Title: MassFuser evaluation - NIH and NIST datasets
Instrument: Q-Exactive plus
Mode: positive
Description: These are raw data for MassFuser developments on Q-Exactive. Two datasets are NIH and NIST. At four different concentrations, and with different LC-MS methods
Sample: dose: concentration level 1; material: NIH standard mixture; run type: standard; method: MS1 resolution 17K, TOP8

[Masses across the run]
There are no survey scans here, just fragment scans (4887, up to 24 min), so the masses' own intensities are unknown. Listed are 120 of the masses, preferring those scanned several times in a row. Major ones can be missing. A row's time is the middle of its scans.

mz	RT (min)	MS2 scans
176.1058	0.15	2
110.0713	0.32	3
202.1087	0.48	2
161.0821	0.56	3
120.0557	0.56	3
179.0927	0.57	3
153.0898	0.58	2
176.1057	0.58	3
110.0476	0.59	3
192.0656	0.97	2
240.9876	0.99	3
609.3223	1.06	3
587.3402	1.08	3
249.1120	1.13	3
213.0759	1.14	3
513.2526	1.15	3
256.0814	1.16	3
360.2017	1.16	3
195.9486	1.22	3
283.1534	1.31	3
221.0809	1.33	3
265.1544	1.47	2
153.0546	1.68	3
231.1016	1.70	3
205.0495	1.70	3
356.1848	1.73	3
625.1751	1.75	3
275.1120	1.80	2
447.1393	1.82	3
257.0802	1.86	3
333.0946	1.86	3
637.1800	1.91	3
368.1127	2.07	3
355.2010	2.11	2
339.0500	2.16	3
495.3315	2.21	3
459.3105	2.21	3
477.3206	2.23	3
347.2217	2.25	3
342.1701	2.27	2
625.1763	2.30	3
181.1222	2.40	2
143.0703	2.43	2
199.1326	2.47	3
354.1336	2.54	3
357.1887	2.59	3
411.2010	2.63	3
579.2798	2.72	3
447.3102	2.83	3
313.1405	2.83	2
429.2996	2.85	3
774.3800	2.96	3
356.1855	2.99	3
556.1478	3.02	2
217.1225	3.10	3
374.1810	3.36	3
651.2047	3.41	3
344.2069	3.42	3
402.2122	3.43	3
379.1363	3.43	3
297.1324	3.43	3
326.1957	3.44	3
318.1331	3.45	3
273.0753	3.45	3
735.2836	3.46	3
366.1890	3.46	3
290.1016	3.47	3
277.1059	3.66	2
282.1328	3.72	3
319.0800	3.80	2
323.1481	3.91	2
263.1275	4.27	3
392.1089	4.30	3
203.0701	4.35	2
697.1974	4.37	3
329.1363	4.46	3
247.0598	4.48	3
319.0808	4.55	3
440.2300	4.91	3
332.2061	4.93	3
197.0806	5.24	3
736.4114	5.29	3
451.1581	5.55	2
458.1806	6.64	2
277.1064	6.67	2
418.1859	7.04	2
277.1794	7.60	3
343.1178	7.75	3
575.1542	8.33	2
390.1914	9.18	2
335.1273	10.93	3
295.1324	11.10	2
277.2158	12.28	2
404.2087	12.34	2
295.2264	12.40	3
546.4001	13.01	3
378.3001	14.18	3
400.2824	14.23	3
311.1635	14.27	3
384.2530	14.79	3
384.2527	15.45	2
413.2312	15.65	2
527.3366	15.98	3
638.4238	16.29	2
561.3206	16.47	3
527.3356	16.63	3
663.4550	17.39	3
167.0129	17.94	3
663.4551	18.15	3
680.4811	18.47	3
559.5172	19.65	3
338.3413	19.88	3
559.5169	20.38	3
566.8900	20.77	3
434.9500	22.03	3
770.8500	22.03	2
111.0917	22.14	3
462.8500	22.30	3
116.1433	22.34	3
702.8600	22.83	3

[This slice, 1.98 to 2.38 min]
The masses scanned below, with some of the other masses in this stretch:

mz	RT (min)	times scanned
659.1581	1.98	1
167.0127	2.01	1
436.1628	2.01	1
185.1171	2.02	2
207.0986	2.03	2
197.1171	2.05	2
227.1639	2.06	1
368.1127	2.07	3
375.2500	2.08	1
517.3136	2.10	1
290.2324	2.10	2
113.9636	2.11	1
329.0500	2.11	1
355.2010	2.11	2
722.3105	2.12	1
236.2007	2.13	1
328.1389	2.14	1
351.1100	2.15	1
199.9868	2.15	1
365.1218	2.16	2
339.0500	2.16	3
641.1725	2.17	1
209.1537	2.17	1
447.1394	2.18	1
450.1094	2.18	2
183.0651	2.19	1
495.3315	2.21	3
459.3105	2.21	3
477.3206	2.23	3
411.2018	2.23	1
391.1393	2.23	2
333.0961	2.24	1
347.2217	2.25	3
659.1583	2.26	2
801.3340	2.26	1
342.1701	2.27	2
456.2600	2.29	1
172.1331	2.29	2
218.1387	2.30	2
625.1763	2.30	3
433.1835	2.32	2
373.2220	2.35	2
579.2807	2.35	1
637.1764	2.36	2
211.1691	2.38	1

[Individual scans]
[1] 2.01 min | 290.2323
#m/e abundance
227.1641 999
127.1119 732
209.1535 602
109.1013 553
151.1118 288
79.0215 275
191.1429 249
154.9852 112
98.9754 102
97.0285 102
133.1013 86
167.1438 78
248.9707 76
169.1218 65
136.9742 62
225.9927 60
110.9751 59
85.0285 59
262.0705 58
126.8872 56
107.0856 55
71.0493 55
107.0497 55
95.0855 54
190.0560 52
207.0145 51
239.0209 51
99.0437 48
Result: Tentative composition C15H32NO4+.
Peaks:
- 71.0493: C4H7O+
- 85.0285: C4H5O2+
- 95.0855: C7H11+
- 97.0285: C5H5O2+
- 99.0437: C5H7O2+
- 107.0497: C7H7O+
- 107.0856: C8H11+
- 109.1013: C8H13+
- 127.1119: C8H15O+ loss of C7H17NO3
- 133.1013: C10H13+
- 151.1118: C10H15O+
- 191.1429: C13H19O+
- 209.1535: C13H21O2+
- 227.1641: C13H23O3+

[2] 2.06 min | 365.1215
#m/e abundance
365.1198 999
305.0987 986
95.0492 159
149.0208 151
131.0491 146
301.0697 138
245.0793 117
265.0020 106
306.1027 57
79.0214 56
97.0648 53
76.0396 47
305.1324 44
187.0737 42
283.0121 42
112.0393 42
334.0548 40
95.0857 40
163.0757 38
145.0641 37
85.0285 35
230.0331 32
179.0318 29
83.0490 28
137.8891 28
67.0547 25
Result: [M+Na]+ of C16H22O8. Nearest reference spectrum [(E)-3-acetyloxy-6,7-dihydroxy-7-(6-oxo-2,3-dihydropyran-2-yl)hept-4-en-2-yl] acetate, O(C(C)=O)C(C=CC(O)C(O)C1CC=CC(=O)O1)C(C)OC(C)=O; the fit is partial, so an isomer is as likely. Class: Carboxylic acids and derivatives.
Peaks:
- 67.0547: C5H7+
- 83.0490: C5H7O+
- 95.0492: C6H7O+
- 97.0648: C6H9O+
- 145.0641: C10H9O+
- 149.0208: C6H6NaO3+
- 163.0757: C10H11O2+
- 179.0318: C7H8NaO4+ loss of C9H14O4
- 245.0793: C12H14NaO4+ loss of C4H8O4
- 305.0987: C14H18NaO6+ loss of C2H4O2
- 365.1198: C16H22NaO8+ precursor

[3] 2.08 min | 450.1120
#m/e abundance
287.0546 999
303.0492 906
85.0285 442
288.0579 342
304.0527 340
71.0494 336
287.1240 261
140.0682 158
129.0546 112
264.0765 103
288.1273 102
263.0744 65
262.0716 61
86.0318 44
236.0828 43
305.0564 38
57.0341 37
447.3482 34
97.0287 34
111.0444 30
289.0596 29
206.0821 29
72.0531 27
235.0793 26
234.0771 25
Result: Small ions: 85.0285 C4H5O2+, 71.0494 C4H7O+.

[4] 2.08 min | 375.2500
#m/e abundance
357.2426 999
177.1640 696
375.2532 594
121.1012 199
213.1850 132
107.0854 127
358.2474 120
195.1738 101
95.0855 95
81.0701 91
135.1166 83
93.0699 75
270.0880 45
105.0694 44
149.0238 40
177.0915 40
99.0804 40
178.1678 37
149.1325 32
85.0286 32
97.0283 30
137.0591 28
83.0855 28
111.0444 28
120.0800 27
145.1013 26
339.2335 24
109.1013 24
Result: Small ions: 135.1166 C10H15+, 121.1012 C9H13+, 107.0854 C8H11+, 95.0855 C7H11+, 93.0699 C7H9+, 81.0701 C6H9+.

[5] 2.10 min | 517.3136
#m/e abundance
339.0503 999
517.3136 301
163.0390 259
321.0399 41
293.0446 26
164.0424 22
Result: Composition C28H46NaO7+; not identified further. This ion alone may not settle the call. Much of the strong signal is not assigned to this ion.

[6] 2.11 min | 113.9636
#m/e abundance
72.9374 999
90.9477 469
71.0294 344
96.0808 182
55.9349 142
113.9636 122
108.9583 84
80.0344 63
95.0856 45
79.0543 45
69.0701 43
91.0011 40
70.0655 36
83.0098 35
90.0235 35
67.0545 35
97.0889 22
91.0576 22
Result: Probably not a sample metabolite as such: iron adduct ion, FeC2H4NO+.

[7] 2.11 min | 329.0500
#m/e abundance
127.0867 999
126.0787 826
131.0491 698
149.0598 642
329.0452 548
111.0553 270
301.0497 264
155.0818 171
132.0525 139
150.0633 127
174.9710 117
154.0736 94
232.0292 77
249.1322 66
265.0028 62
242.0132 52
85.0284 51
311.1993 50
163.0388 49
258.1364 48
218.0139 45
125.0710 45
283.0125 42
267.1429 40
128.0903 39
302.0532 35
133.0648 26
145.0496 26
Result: Ranked ion formulas (unconfirmed): C10H15N2NaO7P+, score 0.12. Small ions: 127.0867 C6H11N2O+, 111.0553 C5H7N2O+, 85.0284 C4H5O2+.

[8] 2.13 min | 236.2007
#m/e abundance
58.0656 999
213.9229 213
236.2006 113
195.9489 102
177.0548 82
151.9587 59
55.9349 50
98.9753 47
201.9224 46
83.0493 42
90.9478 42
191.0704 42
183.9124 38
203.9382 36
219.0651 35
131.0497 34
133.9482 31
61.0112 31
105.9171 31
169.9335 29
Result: Tentative composition C15H26NO+.
Peaks:
- 83.0493: C5H7O+ loss of C10H19N
- 236.2006: C15H26NO+ precursor

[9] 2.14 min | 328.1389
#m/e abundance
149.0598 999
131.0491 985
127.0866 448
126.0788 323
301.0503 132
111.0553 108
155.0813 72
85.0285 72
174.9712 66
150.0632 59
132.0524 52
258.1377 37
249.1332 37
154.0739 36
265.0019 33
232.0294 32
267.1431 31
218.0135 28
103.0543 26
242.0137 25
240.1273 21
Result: [M+NH4]+ of C15H18O7; a weak lead is 1-O-trans-cinnamoyl-beta-D-glucopyranose, O=C(C=Cc1ccccc1)OC1OC(CO)C(O)C(O)C1O or something close to it. This ion alone may not settle the call.
Peaks:
- 85.0285: C4H5O2+
- 131.0491: C9H7O+ loss of C6H15NO6
- 149.0598: C9H9O2+ loss of C6H13NO5

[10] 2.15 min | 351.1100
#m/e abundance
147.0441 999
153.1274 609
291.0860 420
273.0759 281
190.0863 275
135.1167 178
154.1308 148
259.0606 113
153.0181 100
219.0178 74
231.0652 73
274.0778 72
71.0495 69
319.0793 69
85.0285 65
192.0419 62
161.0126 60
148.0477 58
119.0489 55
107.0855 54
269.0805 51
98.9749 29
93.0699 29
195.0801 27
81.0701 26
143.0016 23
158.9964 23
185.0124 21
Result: Small ions: 135.1167 C10H15+, 107.0855 C8H11+, 85.0285 C4H5O2+, 71.0495 C4H7O+.

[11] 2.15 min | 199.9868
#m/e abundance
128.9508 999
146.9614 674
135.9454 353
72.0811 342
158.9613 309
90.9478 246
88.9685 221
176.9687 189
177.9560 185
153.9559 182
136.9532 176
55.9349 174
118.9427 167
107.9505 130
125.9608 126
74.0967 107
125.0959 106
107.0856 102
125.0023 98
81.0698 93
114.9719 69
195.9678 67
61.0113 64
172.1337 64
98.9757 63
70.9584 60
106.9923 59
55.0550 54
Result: Likely inorganic or metal-containing ion.

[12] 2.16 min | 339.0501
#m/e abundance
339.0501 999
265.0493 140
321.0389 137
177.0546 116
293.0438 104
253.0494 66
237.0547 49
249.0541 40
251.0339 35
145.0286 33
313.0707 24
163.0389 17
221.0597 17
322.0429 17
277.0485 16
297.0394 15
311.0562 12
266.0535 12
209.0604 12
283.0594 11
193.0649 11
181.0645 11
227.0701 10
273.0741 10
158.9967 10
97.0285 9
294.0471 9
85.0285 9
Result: Composition C18H11O7+; not identified further.
Peaks:
- 145.0286: C9H5O2+ loss of C9H6O5
- 193.0649: C14H9O+ loss of C4H2O6
- 209.0604: C14H9O2+ loss of C4H2O5
- 221.0597: C15H9O2+ loss of C3H2O5
- 237.0547: C15H9O3+ loss of C3H2O4
- 249.0541: C16H9O3+ loss of C2H2O4
- 253.0494: C15H9O4+ loss of C3H2O3
- 265.0493: C16H9O4+ loss of C2H2O3
- 277.0485: C17H9O4+ loss of CH2O3
- 283.0594: C16H11O5+ loss of C2O2
- 293.0438: C17H9O5+ loss of CH2O2
- 297.0394: C16H9O6+ loss of C2H2O
- 311.0562: C17H11O6+ loss of CO
- 339.0501: C18H11O7+ precursor

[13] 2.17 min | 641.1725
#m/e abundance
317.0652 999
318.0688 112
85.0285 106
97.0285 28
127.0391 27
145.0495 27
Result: Likely formula C28H32O17 ([M+H]+, ion C28H33O17+). Class: Flavonoids.
Peaks:
- 85.0285: C4H5O2+
- 317.0652: C16H13O7+

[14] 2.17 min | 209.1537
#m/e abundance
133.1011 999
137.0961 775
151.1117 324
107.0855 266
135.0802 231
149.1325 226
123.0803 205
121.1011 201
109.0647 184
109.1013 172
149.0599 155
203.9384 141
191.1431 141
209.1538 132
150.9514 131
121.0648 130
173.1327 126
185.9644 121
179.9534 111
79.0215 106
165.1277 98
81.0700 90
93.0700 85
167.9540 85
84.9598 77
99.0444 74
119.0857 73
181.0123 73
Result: Likely formula C13H20O2 ([M+H]+, ion C13H21O2+).
Peaks:
- 81.0700: C6H9+ loss of C7H12O2
- 93.0700: C7H9+ loss of C6H12O2
- 99.0444: C5H7O2+ loss of C8H14
- 107.0855: C8H11+ loss of C5H10O2
- 109.0647: C7H9O+ loss of C6H12O
- 109.1013: C8H13+ loss of C5H8O2
- 119.0857: C9H11+ loss of C4H10O2
- 121.0648: C8H9O+ loss of C5H12O
- 121.1011: C9H13+ loss of C4H8O2
- 123.0803: C8H11O+ loss of C5H10O
- 133.1011: C10H13+ loss of C3H8O2
- 135.0802: C9H11O+ loss of C4H10O
- 137.0961: C9H13O+ loss of C4H8O
- 149.1325: C11H17+ loss of C2H4O2
- 151.1117: C10H15O+ loss of C3H6O
- 165.1277: C11H17O+ loss of C2H4O
- 173.1327: C13H17+ loss of 2 H2O
- 191.1431: C13H19O+ loss of H2O
- 209.1538: C13H21O2+ precursor
Candidates for C13H20O2 [M+H]+, with the chance of each:
- CC(=O)C=CC12OC1(C)CCCC2(C)C, p=7%
- CC(=O)C=CC1C(C)=CC(O)CC1(C)C, p=4%
- CC(=O)C=CC1C(C)=CCC(O)C1(C)C, p=3%
- none of these, p=86%

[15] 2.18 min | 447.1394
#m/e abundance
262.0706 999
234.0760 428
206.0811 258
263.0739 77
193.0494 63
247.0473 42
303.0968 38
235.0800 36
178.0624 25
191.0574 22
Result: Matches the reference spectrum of Trichodermamide C. Formula C21H22N2O9, ion [M+H]+, structure COc1ccc2cc(N(C)C(=O)C3=NOC4C(O)C=CC(O)C4(O)C3)c(=O)oc2c1OC.
Peaks:
- 193.0494: C10H9O4+
- 206.0811: C11H12NO3+
- 234.0760: C12H12NO4+
- 262.0706: C13H12NO5+ loss of C8H11NO4
- 303.0968: C15H15N2O5+ loss of C6H8O4

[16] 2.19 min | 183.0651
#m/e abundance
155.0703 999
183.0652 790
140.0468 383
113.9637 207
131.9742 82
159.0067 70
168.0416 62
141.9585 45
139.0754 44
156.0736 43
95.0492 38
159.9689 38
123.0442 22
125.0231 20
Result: Composition C9H11O4+; not identified further. May be an in-source fragment.
Peaks:
- 139.0754: C8H11O2+ loss of CO2
- 140.0468: C7H8O3+•
- 155.0703: C8H11O3+ loss of CO
- 183.0652: C9H11O4+ precursor

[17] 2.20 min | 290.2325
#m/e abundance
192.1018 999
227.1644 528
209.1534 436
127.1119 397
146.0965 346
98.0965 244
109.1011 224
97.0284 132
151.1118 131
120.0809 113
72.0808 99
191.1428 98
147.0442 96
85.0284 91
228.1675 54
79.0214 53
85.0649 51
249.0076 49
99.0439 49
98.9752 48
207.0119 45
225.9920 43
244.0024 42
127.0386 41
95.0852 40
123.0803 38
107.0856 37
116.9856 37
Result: Tentative composition C15H32NO4+. A better scan would help confirm this.
Peaks:
- 85.0284: C4H5O2+
- 85.0649: C5H9O+
- 97.0284: C5H5O2+
- 99.0439: C5H7O2+
- 109.1011: C8H13+
- 127.0386: C6H7O3+
- 127.1119: C8H15O+ loss of C7H17NO3
- 151.1118: C10H15O+
- 191.1428: C13H19O+
- 209.1534: C13H21O2+
- 227.1644: C13H23O3+

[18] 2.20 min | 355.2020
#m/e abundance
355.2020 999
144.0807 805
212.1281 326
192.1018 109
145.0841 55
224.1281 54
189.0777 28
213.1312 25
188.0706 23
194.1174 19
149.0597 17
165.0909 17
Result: Level 2: Yohimbine | C21H26N2O3 | [M+H]+ | COC(=O)C1C(O)CCC2CN3CCc4c([nH]c5ccccc45)C3CC21.
Peaks:
- 144.0807: C10H10N+
- 194.1174: C11H16NO2+ loss of C10H11NO
- 212.1281: C11H18NO3+ loss of C10H9N
- 224.1281: C12H18NO3+ loss of C9H9N
- 355.2020: C21H27N2O3+ precursor

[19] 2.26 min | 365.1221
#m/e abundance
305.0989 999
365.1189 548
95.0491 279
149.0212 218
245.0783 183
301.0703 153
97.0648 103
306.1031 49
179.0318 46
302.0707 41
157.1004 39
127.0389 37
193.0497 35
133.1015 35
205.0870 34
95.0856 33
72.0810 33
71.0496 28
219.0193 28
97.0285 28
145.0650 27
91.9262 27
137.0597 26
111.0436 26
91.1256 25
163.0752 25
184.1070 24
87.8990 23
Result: [M+Na]+ of C16H22O8. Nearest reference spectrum [(E)-3-acetyloxy-6,7-dihydroxy-7-(6-oxo-2,3-dihydropyran-2-yl)hept-4-en-2-yl] acetate, CC(=O)OC(C)C(C=CC(O)C(O)C1CC=CC(=O)O1)OC(C)=O; the fit is partial, so an isomer is as likely. (Organic acids and derivatives > Carboxylic acids and derivatives).
Peaks:
- 95.0491: C6H7O+
- 97.0648: C6H9O+
- 111.0436: C6H7O2+
- 127.0389: C6H7O3+
- 145.0650: C10H9O+
- 149.0212: C6H6NaO3+
- 163.0752: C10H11O2+
- 179.0318: C7H8NaO4+ loss of C9H14O4
- 205.0870: C12H13O3+ loss of C4H9NaO5
- 245.0783: C12H14NaO4+ loss of C4H8O4
- 305.0989: C14H18NaO6+ loss of C2H4O2
- 365.1189: C16H22NaO8+ precursor

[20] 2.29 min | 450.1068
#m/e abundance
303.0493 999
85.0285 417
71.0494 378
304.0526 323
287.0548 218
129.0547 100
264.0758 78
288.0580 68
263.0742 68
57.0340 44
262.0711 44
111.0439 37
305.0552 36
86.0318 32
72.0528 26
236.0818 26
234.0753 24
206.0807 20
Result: Small ions: 85.0285 C4H5O2+, 71.0494 C4H7O+.

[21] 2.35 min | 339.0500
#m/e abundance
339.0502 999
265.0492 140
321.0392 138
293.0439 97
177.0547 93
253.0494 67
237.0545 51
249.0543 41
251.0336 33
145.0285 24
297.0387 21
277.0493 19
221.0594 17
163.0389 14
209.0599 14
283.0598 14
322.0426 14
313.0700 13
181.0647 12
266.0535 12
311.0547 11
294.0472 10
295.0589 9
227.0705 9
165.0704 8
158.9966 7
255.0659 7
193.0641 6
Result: Composition C18H11O7+; not identified further.
Peaks:
- 145.0285: C9H5O2+ loss of C9H6O5
- 193.0641: C14H9O+ loss of C4H2O6
- 209.0599: C14H9O2+ loss of C4H2O5
- 221.0594: C15H9O2+ loss of C3H2O5
- 237.0545: C15H9O3+ loss of C3H2O4
- 249.0543: C16H9O3+ loss of C2H2O4
- 253.0494: C15H9O4+ loss of C3H2O3
- 255.0659: C15H11O4+ loss of C3O3
- 265.0492: C16H9O4+ loss of C2H2O3
- 277.0493: C17H9O4+ loss of CH2O3
- 283.0598: C16H11O5+ loss of C2O2
- 293.0439: C17H9O5+ loss of CH2O2
- 295.0589: C17H11O5+ loss of CO2
- 297.0387: C16H9O6+ loss of C2H2O
- 311.0547: C17H11O6+ loss of CO
- 339.0502: C18H11O7+ precursor

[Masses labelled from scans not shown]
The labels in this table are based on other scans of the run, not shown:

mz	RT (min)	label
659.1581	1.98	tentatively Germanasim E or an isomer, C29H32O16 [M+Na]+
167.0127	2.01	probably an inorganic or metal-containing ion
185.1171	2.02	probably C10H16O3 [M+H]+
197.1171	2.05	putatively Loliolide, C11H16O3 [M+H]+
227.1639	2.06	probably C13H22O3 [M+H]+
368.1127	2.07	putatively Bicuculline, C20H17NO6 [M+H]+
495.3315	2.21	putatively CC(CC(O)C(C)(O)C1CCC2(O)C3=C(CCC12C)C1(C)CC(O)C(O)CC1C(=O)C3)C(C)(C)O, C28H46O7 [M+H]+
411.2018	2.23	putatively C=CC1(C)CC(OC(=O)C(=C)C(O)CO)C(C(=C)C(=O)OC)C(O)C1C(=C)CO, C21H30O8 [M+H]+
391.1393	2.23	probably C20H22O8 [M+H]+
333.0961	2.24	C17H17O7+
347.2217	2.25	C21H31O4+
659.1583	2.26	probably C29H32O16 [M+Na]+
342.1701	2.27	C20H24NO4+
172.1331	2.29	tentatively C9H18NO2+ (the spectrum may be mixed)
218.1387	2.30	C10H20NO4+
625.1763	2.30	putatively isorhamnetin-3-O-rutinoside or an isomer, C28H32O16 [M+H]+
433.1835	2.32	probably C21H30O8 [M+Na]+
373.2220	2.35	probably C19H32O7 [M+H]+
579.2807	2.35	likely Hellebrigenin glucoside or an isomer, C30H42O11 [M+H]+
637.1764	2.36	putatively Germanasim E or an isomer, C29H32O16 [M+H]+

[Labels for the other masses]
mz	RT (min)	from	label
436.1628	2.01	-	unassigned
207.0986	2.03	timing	probably [M+Na]+ of the molecule that gives 185.1171 (C10H16O3)
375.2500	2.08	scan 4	unassigned
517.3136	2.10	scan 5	probably C28H46NaO7+ (the spectrum may be mixed)
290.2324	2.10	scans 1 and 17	tentatively C15H32NO4+
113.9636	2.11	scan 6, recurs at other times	probably an iron adduct ion (perhaps background, or a peak's tail)
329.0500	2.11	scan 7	unassigned
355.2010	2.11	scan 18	putatively Yohimbine, C21H26N2O3 [M+H]+
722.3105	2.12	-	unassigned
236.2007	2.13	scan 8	tentatively C15H26NO+
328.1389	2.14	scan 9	tentatively 1-O-trans-cinnamoyl-beta-D-glucopyranose or an isomer, C15H18O7 [M+NH4]+
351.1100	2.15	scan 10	unassigned
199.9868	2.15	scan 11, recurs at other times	probably an inorganic or metal-containing ion (perhaps background, or a peak's tail)
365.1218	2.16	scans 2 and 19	tentatively [(E)-3-acetyloxy-6,7-dihydroxy-7-(6-oxo-2,3-dihydropyran-2-yl)hept-4-en-2-yl] acetate or an isomer, C16H22O8 [M+Na]+
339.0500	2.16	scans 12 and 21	C18H11O7+
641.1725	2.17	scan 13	probably C28H32O17 [M+H]+
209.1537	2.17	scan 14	probably C13H20O2 [M+H]+
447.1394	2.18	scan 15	putatively Trichodermamide C, C21H22N2O9 [M+H]+
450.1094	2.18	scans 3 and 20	unassigned
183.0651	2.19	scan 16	C9H11O4+
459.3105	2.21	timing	probably [M+H-2H2O]+ of the molecule that gives 495.3315 (C28H46O7)
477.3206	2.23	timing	probably [M+H-H2O]+ of the molecule that gives 495.3315 (C28H46O7)
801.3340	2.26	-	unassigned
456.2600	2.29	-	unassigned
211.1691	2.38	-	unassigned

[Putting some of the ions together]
- At 2.02 min, 2 masses probably come from one molecule, C10H16O3: 185.1171 [M+H]+ and 207.0986 [M+Na]+.
- At 2.21 min, 3 masses probably come from one molecule, putatively CC(CC(O)C(C)(O)C1CCC2(O)C3=C(CCC12C)C1(C)CC(O)C(O)CC1C(=O)C3)C(C)(C)O (C28H46O7): 495.3315 [M+H]+, 477.3206 [M+H-H2O]+ and 459.3105 [M+H-2H2O]+.